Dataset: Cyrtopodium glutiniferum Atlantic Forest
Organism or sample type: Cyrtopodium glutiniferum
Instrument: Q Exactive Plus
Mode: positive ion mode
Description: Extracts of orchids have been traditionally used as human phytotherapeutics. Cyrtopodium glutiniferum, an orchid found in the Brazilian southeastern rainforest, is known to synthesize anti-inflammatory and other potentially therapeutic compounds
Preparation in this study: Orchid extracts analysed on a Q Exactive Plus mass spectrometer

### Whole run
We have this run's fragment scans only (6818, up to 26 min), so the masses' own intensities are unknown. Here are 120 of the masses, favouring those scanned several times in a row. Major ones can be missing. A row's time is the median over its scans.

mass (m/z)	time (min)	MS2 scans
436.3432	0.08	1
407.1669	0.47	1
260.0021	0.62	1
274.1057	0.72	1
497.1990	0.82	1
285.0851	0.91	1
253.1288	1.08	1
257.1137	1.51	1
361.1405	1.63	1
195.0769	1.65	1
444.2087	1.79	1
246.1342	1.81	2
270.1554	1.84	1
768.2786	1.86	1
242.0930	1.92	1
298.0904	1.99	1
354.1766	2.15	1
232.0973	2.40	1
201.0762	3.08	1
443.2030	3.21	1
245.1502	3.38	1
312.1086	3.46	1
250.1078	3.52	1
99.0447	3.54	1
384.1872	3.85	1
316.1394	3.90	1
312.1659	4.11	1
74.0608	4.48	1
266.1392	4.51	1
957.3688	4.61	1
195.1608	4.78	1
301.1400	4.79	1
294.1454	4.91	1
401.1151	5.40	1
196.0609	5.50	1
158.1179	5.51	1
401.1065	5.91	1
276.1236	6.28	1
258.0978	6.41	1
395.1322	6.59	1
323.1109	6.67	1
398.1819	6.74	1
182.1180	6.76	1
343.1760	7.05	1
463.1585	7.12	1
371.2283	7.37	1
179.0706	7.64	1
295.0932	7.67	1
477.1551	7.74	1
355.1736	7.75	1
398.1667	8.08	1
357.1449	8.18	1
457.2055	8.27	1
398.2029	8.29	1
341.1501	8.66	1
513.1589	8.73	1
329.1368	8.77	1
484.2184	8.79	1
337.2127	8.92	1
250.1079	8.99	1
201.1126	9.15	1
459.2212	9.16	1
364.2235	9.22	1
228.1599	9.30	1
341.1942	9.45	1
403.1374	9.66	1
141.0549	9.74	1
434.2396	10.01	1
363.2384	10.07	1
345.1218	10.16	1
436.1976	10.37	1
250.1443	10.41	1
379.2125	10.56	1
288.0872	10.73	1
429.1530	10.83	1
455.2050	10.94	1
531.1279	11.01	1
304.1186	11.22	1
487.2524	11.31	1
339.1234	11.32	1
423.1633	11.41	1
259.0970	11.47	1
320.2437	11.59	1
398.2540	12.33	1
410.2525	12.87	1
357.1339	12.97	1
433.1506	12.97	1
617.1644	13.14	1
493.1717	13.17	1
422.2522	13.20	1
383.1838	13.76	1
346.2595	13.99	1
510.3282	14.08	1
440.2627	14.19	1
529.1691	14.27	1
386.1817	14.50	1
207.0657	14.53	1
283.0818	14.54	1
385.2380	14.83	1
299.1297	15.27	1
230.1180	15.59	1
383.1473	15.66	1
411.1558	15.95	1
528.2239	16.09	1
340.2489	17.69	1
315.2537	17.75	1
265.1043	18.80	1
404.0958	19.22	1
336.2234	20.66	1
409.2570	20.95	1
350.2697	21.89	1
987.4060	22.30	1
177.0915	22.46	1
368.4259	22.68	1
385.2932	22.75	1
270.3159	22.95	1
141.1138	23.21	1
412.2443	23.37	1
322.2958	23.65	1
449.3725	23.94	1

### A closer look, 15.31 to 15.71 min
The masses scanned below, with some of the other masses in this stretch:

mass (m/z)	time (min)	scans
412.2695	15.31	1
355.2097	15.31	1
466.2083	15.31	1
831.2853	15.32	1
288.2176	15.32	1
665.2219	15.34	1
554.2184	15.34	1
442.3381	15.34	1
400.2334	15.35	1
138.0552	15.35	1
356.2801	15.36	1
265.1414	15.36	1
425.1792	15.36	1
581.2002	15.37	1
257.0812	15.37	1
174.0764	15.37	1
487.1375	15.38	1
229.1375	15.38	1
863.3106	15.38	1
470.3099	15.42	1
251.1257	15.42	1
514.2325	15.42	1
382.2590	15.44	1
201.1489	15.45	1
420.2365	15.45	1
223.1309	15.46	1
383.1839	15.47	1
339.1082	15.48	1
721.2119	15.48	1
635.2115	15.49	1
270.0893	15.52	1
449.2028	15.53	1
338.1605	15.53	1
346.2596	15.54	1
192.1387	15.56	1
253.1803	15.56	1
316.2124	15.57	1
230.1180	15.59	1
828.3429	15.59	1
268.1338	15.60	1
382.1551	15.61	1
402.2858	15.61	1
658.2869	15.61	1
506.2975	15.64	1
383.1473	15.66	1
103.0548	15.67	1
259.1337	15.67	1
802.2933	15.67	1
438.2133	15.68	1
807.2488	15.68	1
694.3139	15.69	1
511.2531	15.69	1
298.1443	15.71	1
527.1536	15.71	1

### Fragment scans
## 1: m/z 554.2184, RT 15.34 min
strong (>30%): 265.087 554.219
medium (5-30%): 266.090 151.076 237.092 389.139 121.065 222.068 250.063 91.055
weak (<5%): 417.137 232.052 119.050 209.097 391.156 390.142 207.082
Best ion formula, uncertain: C33H32NO7+. Confidence 0.82.
Peak assignments:
  91.055 C7H7+
  121.065 C8H9O+
  151.076 C9H11O2+
  237.092 C16H13O2+
  265.087 C17H13O3+
  417.137 C25H21O6+
  554.219 C33H32NO7+ (precursor)

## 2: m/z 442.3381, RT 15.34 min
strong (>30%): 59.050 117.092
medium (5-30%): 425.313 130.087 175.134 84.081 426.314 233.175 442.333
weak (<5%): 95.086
Likely PPG (7), CC(O)COC(C)COC(C)COC(C)COC(C)COC(C)COC(C)CO (C21H44O8, [M+NH4]+). Confidence 0.82.
Ranked candidates for C21H44O8 [M+NH4]+:
  82% PPG (7), CC(O)COC(C)COC(C)COC(C)COC(C)COC(C)COC(C)CO
  3% CC(O)COCC(C)OCC(C)OCC(C)OCC(C)OCC(C)OCC(C)O
  15% something else
Peak assignments:
  59.050 C3H7O+
  117.092 C6H13O2+
  175.134 C9H19O3+
  425.313 C21H45O8+ loss of NH3

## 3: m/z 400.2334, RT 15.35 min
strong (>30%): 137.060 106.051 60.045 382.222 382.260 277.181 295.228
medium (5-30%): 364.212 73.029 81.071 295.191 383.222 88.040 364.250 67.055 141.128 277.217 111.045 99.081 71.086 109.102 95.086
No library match. No formula scored well. Low-mass fragments fit 141.128 C9H17O+, 111.045 C6H7O2+, 109.102 C8H13+, 106.051 C3H8NO3+, 99.081 C6H11O+, 95.086 C7H11+, 88.040 C3H6NO2+, 81.071 C6H9+, 73.029 C3H5O2+, 71.086 C5H11+.

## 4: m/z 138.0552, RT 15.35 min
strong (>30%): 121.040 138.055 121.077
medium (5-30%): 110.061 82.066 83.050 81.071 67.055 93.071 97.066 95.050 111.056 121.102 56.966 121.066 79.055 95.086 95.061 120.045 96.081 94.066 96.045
Best ion formula, uncertain: C7H8NO2+. Much of the strong signal is not assigned to this ion.

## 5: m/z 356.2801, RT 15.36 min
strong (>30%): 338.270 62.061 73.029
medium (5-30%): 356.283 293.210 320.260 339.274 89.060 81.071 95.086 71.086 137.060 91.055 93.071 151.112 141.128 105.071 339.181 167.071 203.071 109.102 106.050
C20H38NO4+; most likely C20H37NO4 as [M+H]+. No structure assigned. Confidence 0.76.
Peak assignments:
  62.061 C2H8NO+
  71.086 C5H11+
  73.029 C3H5O2+
  81.071 C6H9+
  91.055 C7H7+
  93.071 C7H9+
  95.086 C7H11+
  105.071 C8H9+
  106.050 C3H8NO3+
  109.102 C8H13+
  137.060 C8H9O2+
  141.128 C9H17O+
  151.112 C10H15O+
  167.071 C9H11O3+
  320.260 C20H34NO2+ loss of 2 H2O
  338.270 C20H36NO3+ loss of H2O
  356.283 C20H38NO4+ (precursor)

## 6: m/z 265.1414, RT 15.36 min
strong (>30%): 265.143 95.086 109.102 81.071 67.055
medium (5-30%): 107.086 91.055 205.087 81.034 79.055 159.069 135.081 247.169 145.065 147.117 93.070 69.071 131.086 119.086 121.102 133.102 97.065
C13H22NaO4+; most likely C13H22O4 as [M+Na]+. No structure assigned. Confidence 0.75.
Peak assignments:
  67.055 C5H7+
  69.071 C5H9+
  79.055 C6H7+
  81.034 C5H5O+
  81.071 C6H9+
  91.055 C7H7+
  93.070 C7H9+
  95.086 C7H11+
  97.065 C6H9O+
  107.086 C8H11+
  109.102 C8H13+
  119.086 C9H11+
  121.102 C9H13+
  131.086 C10H11+
  133.102 C10H13+
  135.081 C9H11O+
  145.065 C10H9O+
  147.117 C11H15+
  265.143 C13H22NaO4+ (precursor)

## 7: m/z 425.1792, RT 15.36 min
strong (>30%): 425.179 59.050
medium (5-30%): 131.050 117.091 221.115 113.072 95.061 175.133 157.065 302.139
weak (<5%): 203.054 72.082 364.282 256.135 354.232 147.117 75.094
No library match. No formula scored well. Low-mass fragments fit 117.091 C6H13O2+, 113.072 C5H9N2O+, 95.061 C5H7N2+, 72.082 C4H10N+.

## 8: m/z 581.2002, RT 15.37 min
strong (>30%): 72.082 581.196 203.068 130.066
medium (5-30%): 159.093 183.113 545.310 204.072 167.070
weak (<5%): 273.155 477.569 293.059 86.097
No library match. No formula scored well. Low-mass fragments fit 159.093 C10H11N2+, 130.066 C9H8N+, 72.082 C4H10N+. Commonly read as 159.093 (tryptophan immonium), 130.066 (indole methylene), though other structures fit.

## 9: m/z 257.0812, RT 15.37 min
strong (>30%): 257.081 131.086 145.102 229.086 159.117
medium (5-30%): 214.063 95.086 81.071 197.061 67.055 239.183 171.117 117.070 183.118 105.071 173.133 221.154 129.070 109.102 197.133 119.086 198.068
The ion is C15H13O4+.

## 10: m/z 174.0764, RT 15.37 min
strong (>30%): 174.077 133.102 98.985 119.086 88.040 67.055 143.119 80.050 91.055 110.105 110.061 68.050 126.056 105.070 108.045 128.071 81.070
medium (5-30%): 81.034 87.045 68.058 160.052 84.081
Best ion formula, uncertain: C7H12NO4+.

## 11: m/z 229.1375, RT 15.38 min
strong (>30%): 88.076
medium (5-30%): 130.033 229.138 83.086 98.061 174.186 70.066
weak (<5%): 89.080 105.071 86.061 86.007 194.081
Likely N-cyclohexylmorpholine-4-carbothioamide, S=C(NC1CCCCC1)N1CCOCC1 (C11H20N2OS, [M+H]+). Confidence 0.72. Class: Oxazinanes.
Ranked candidates for C11H20N2OS [M+H]+:
  72% N-cyclohexylmorpholine-4-carbothioamide, S=C(NC1CCCCC1)N1CCOCC1
  28% something else
Peak assignments:
  70.066 C4H8N+
  83.086 C6H11+ (*C1CCCCC1)
  86.061 C4H8NO+ (*N1CCOCC1)
  88.076 C4H10NO+ (*N1CCOCC1)
  98.061 C5H8NO+
  105.071 C8H9+
  130.033 C5H8NOS+ (*C(=S)N1CCOCC1)
  229.138 C11H21N2OS+ (precursor)

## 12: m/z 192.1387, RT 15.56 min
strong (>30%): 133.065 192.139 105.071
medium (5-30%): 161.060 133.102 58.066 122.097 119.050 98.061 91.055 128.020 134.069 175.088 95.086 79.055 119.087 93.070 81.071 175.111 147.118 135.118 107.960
The ion is C12H18NO+. Confidence 0.99.
Peak assignments:
  58.066 C3H8N+
  79.055 C6H7+
  81.071 C6H9+
  91.055 C7H7+
  93.070 C7H9+ loss of C5H9NO
  95.086 C7H11+ loss of C5H7NO
  98.061 C5H8NO+ loss of C7H10
  105.071 C8H9+ loss of C4H9NO
  119.050 C8H7O+ loss of C4H11N
  119.087 C9H11+ loss of C3H7NO
  122.097 C8H12N+ loss of C4H6O
  133.065 C9H9O+ loss of C3H9N
  133.102 C10H13+ loss of C2H5NO
  135.118 C10H15+ loss of C2H3NO
  147.118 C11H15+ loss of CH3NO
  192.139 C12H18NO+ (precursor)

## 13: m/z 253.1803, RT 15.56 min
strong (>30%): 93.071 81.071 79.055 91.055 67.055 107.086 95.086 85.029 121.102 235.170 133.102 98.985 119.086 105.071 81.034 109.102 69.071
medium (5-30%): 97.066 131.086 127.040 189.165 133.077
Formula only (level 4): ion C15H25O3+; adduct uncertain.
Peak assignments:
  67.055 C5H7+
  69.071 C5H9+
  79.055 C6H7+
  81.034 C5H5O+
  81.071 C6H9+
  85.029 C4H5O2+
  91.055 C7H7+
  93.071 C7H9+
  95.086 C7H11+
  97.066 C6H9O+
  105.071 C8H9+
  107.086 C8H11+
  109.102 C8H13+
  119.086 C9H11+
  121.102 C9H13+
  127.040 C6H7O3+
  131.086 C10H11+
  133.102 C10H13+
  189.165 C14H21+ loss of CH2O2 + H2O
  235.170 C15H23O2+ loss of H2O

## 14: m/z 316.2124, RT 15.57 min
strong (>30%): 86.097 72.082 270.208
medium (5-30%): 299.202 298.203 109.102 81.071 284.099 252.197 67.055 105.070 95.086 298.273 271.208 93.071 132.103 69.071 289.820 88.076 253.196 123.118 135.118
C16H30NO5+; most likely C16H29NO5 as [M+H]+. No structure assigned. Confidence 0.96.
Peak assignments:
  67.055 C5H7+
  69.071 C5H9+
  72.082 C4H10N+
  81.071 C6H9+
  86.097 C5H12N+
  88.076 C4H10NO+
  93.071 C7H9+
  95.086 C7H11+
  105.070 C8H9+
  109.102 C8H13+
  123.118 C9H15+
  132.103 C6H14NO2+
  135.118 C10H15+
  252.197 C15H26NO2+ loss of CH2O2 + H2O
  270.208 C15H28NO3+ loss of CH2O2
  298.203 C16H28NO4+ loss of H2O

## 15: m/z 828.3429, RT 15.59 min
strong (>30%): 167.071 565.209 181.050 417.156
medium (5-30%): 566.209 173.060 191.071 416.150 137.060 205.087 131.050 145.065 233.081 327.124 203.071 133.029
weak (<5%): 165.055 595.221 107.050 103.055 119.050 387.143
The ion is C42H54NO16+. Confidence 0.98.
Peak assignments:
  103.055 C8H7+
  107.050 C7H7O+
  119.050 C8H7O+
  131.050 C9H7O+
  133.029 C8H5O2+
  137.060 C8H9O2+
  145.065 C10H9O+
  165.055 C9H9O3+
  167.071 C9H11O3+
  173.060 C11H9O2+
  181.050 C9H9O4+
  191.071 C11H11O3+
  203.071 C12H11O3+
  205.087 C12H13O3+
  233.081 C13H13O4+
  327.124 C19H19O5+
  416.150 C22H24O8+•
  417.156 C22H25O8+
  565.209 C31H33O10+
  566.209 C23H36NO15+
  595.221 C32H35O11+

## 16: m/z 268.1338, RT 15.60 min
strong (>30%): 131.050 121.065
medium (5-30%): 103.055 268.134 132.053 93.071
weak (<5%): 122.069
The ion is C17H18NO2+. Confidence 1.00.
Peak assignments:
  93.071 C7H9+
  103.055 C8H7+
  121.065 C8H9O+
  131.050 C9H7O+
  268.134 C17H18NO2+ (precursor)

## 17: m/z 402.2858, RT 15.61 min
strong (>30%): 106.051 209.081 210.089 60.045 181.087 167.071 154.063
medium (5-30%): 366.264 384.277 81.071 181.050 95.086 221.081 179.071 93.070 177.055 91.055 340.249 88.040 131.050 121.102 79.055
C21H40NO6+; most likely C21H39NO6 as [M+H]+. No structure assigned. Confidence 0.98.
Peak assignments:
  60.045 C2H6NO+
  79.055 C6H7+
  81.071 C6H9+
  88.040 C3H6NO2+
  91.055 C7H7+
  93.070 C7H9+
  95.086 C7H11+
  106.051 C3H8NO3+
  121.102 C9H13+
  131.050 C9H7O+
  154.063 C8H10O3+•
  167.071 C9H11O3+
  177.055 C10H9O3+
  179.071 C10H11O3+
  181.050 C9H9O4+
  181.087 C10H13O3+
  209.081 C11H13O4+
  210.089 C11H14O4+•
  384.277 C21H38NO5+ loss of H2O

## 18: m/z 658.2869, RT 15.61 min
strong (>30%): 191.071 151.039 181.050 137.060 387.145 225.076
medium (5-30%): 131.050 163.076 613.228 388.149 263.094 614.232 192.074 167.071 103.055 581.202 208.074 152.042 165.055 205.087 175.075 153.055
C34H44NO12+; most likely C34H40O12 as [M+NH4]+. No structure assigned. Confidence 0.98.
Peak assignments:
  103.055 C8H7+
  131.050 C9H7O+
  137.060 C8H9O2+
  151.039 C8H7O3+
  153.055 C8H9O3+
  163.076 C10H11O2+
  165.055 C9H9O3+
  167.071 C9H11O3+
  175.075 C11H11O2+
  181.050 C9H9O4+
  191.071 C11H11O3+
  205.087 C12H13O3+
  225.076 C11H13O5+
  387.145 C21H23O7+

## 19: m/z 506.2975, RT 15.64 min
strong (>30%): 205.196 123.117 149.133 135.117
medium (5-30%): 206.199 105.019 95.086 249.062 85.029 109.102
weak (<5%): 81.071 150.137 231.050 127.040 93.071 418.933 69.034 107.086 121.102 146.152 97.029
C24H44NO10+; most likely C24H40O10 as [M+NH4]+. No structure assigned. Confidence 0.98.
Peak assignments:
  81.071 C6H9+
  85.029 C4H5O2+
  95.086 C7H11+
  105.019 C3H5O4+
  109.102 C8H13+
  123.117 C9H15+
  135.117 C10H15+
  149.133 C11H17+
  205.196 C15H25+
  249.062 C9H13O8+

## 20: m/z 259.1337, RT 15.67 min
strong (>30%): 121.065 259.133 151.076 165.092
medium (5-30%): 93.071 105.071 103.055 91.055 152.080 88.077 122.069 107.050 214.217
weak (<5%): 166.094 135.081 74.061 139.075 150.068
The ion is C16H19O3+. Confidence 1.00.
Peak assignments:
  91.055 C7H7+
  93.071 C7H9+
  103.055 C8H7+
  105.071 C8H9+
  107.050 C7H7O+
  121.065 C8H9O+
  151.076 C9H11O2+
  165.092 C10H13O2+ loss of C6H6O
  259.133 C16H19O3+ (precursor)

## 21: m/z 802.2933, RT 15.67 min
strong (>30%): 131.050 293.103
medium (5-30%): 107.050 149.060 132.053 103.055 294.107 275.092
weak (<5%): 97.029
C39H48NO17+; most likely C39H44O17 as [M+NH4]+. No structure assigned. Confidence 0.97.
Peak assignments:
  103.055 C8H7+
  107.050 C7H7O+
  131.050 C9H7O+
  149.060 C9H9O2+
  275.092 C15H15O5+
  293.103 C15H17O6+

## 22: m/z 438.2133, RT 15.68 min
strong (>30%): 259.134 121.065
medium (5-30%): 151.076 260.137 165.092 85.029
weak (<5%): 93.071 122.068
C22H32NO8+; most likely C22H28O8 as [M+NH4]+. No structure assigned. Confidence 0.99.
Ranked candidates for C22H28O8 [M+NH4]+:
  6% COc1cc(CCc2cccc(OC3OC(CO)C(O)C(O)C3O)c2)cc(OC)c1 (in silico)
  6% COc1ccc(CCc2cccc(OC3OC(CO)C(O)C(O)C3O)c2)cc1OC
  88% something else
Peak assignments:
  85.029 C4H5O2+
  121.065 C8H9O+
  151.076 C9H11O2+
  165.092 C10H13O2+
  259.134 C16H19O3+

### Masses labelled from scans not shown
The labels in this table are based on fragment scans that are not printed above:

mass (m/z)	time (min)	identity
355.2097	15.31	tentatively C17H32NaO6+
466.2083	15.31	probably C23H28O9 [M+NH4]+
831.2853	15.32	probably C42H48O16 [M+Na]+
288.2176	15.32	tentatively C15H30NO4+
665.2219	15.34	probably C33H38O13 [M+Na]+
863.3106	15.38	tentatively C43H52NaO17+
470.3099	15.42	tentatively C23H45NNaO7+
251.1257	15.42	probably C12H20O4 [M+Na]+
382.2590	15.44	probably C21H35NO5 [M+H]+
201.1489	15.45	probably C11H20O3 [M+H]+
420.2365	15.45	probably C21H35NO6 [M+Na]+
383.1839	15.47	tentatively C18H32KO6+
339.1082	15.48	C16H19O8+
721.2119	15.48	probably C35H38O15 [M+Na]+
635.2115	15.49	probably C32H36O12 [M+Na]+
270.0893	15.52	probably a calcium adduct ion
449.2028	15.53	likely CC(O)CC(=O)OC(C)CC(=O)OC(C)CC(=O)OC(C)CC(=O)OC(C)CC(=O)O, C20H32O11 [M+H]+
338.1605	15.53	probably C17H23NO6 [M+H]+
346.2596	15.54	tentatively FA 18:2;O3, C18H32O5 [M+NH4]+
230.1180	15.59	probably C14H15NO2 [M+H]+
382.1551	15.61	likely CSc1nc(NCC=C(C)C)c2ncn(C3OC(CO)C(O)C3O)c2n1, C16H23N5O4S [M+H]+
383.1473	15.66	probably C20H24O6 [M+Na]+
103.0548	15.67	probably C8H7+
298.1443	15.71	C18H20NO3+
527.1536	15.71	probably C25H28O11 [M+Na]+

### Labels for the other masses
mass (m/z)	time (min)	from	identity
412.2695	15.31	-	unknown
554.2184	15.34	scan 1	tentatively C33H32NO7+
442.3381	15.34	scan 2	likely PPG (7), C21H44O8 [M+NH4]+, usually a lab contaminant
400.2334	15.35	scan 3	unknown
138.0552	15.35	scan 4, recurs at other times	tentatively C7H8NO2+ (the spectrum may be mixed) (perhaps background, or a peak's tail)
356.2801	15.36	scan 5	probably C20H37NO4 [M+H]+
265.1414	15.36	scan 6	probably C13H22O4 [M+Na]+
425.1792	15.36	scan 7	unknown
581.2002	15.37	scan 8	unknown
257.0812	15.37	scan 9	probably C15H13O4+
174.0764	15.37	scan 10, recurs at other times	tentatively C7H12NO4+ (perhaps background, or a peak's tail)
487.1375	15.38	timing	probably [M+K]+ of the molecule that gives 466.2083 (C23H28O9)
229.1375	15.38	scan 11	likely N-cyclohexylmorpholine-4-carbothioamide, C11H20N2OS [M+H]+, usually a lab contaminant
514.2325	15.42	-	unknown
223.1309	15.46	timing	probably [M+Na]+ of the molecule that gives 201.1489 (C11H20O3)
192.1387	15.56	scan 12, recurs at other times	C12H18NO+ (perhaps background, or a peak's tail)
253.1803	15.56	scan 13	C15H25O3+
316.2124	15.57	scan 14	probably C16H29NO5 [M+H]+
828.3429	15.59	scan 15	C42H54NO16+
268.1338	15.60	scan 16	C17H18NO2+
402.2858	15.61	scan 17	probably C21H39NO6 [M+H]+
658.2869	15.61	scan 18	probably C34H40O12 [M+NH4]+
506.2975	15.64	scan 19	probably C24H40O10 [M+NH4]+
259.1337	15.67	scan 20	C16H19O3+
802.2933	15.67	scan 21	probably C39H44O17 [M+NH4]+
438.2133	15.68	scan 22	probably C22H28O8 [M+NH4]+
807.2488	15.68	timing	probably [M+Na]+ of the molecule that gives 802.2933 (C39H44O17)
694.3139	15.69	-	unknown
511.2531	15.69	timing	probably [M+Na]+ of the molecule that gives 506.2975 (C24H40O10)

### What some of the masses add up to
- At 15.31 min, 2 masses probably come from one molecule, C23H28O9: 466.2083 [M+NH4]+ and 487.1375 [M+K]+.
- At 15.45 min, 2 masses probably come from one molecule, C11H20O3: 201.1489 [M+H]+ and 223.1309 [M+Na]+.
- At 15.64 min, 2 masses probably come from one molecule, C24H40O10: 506.2975 [M+NH4]+ and 511.2531 [M+Na]+.
- At 15.67 min, 2 masses probably come from one molecule, C39H44O17: 802.2933 [M+NH4]+ and 807.2488 [M+Na]+.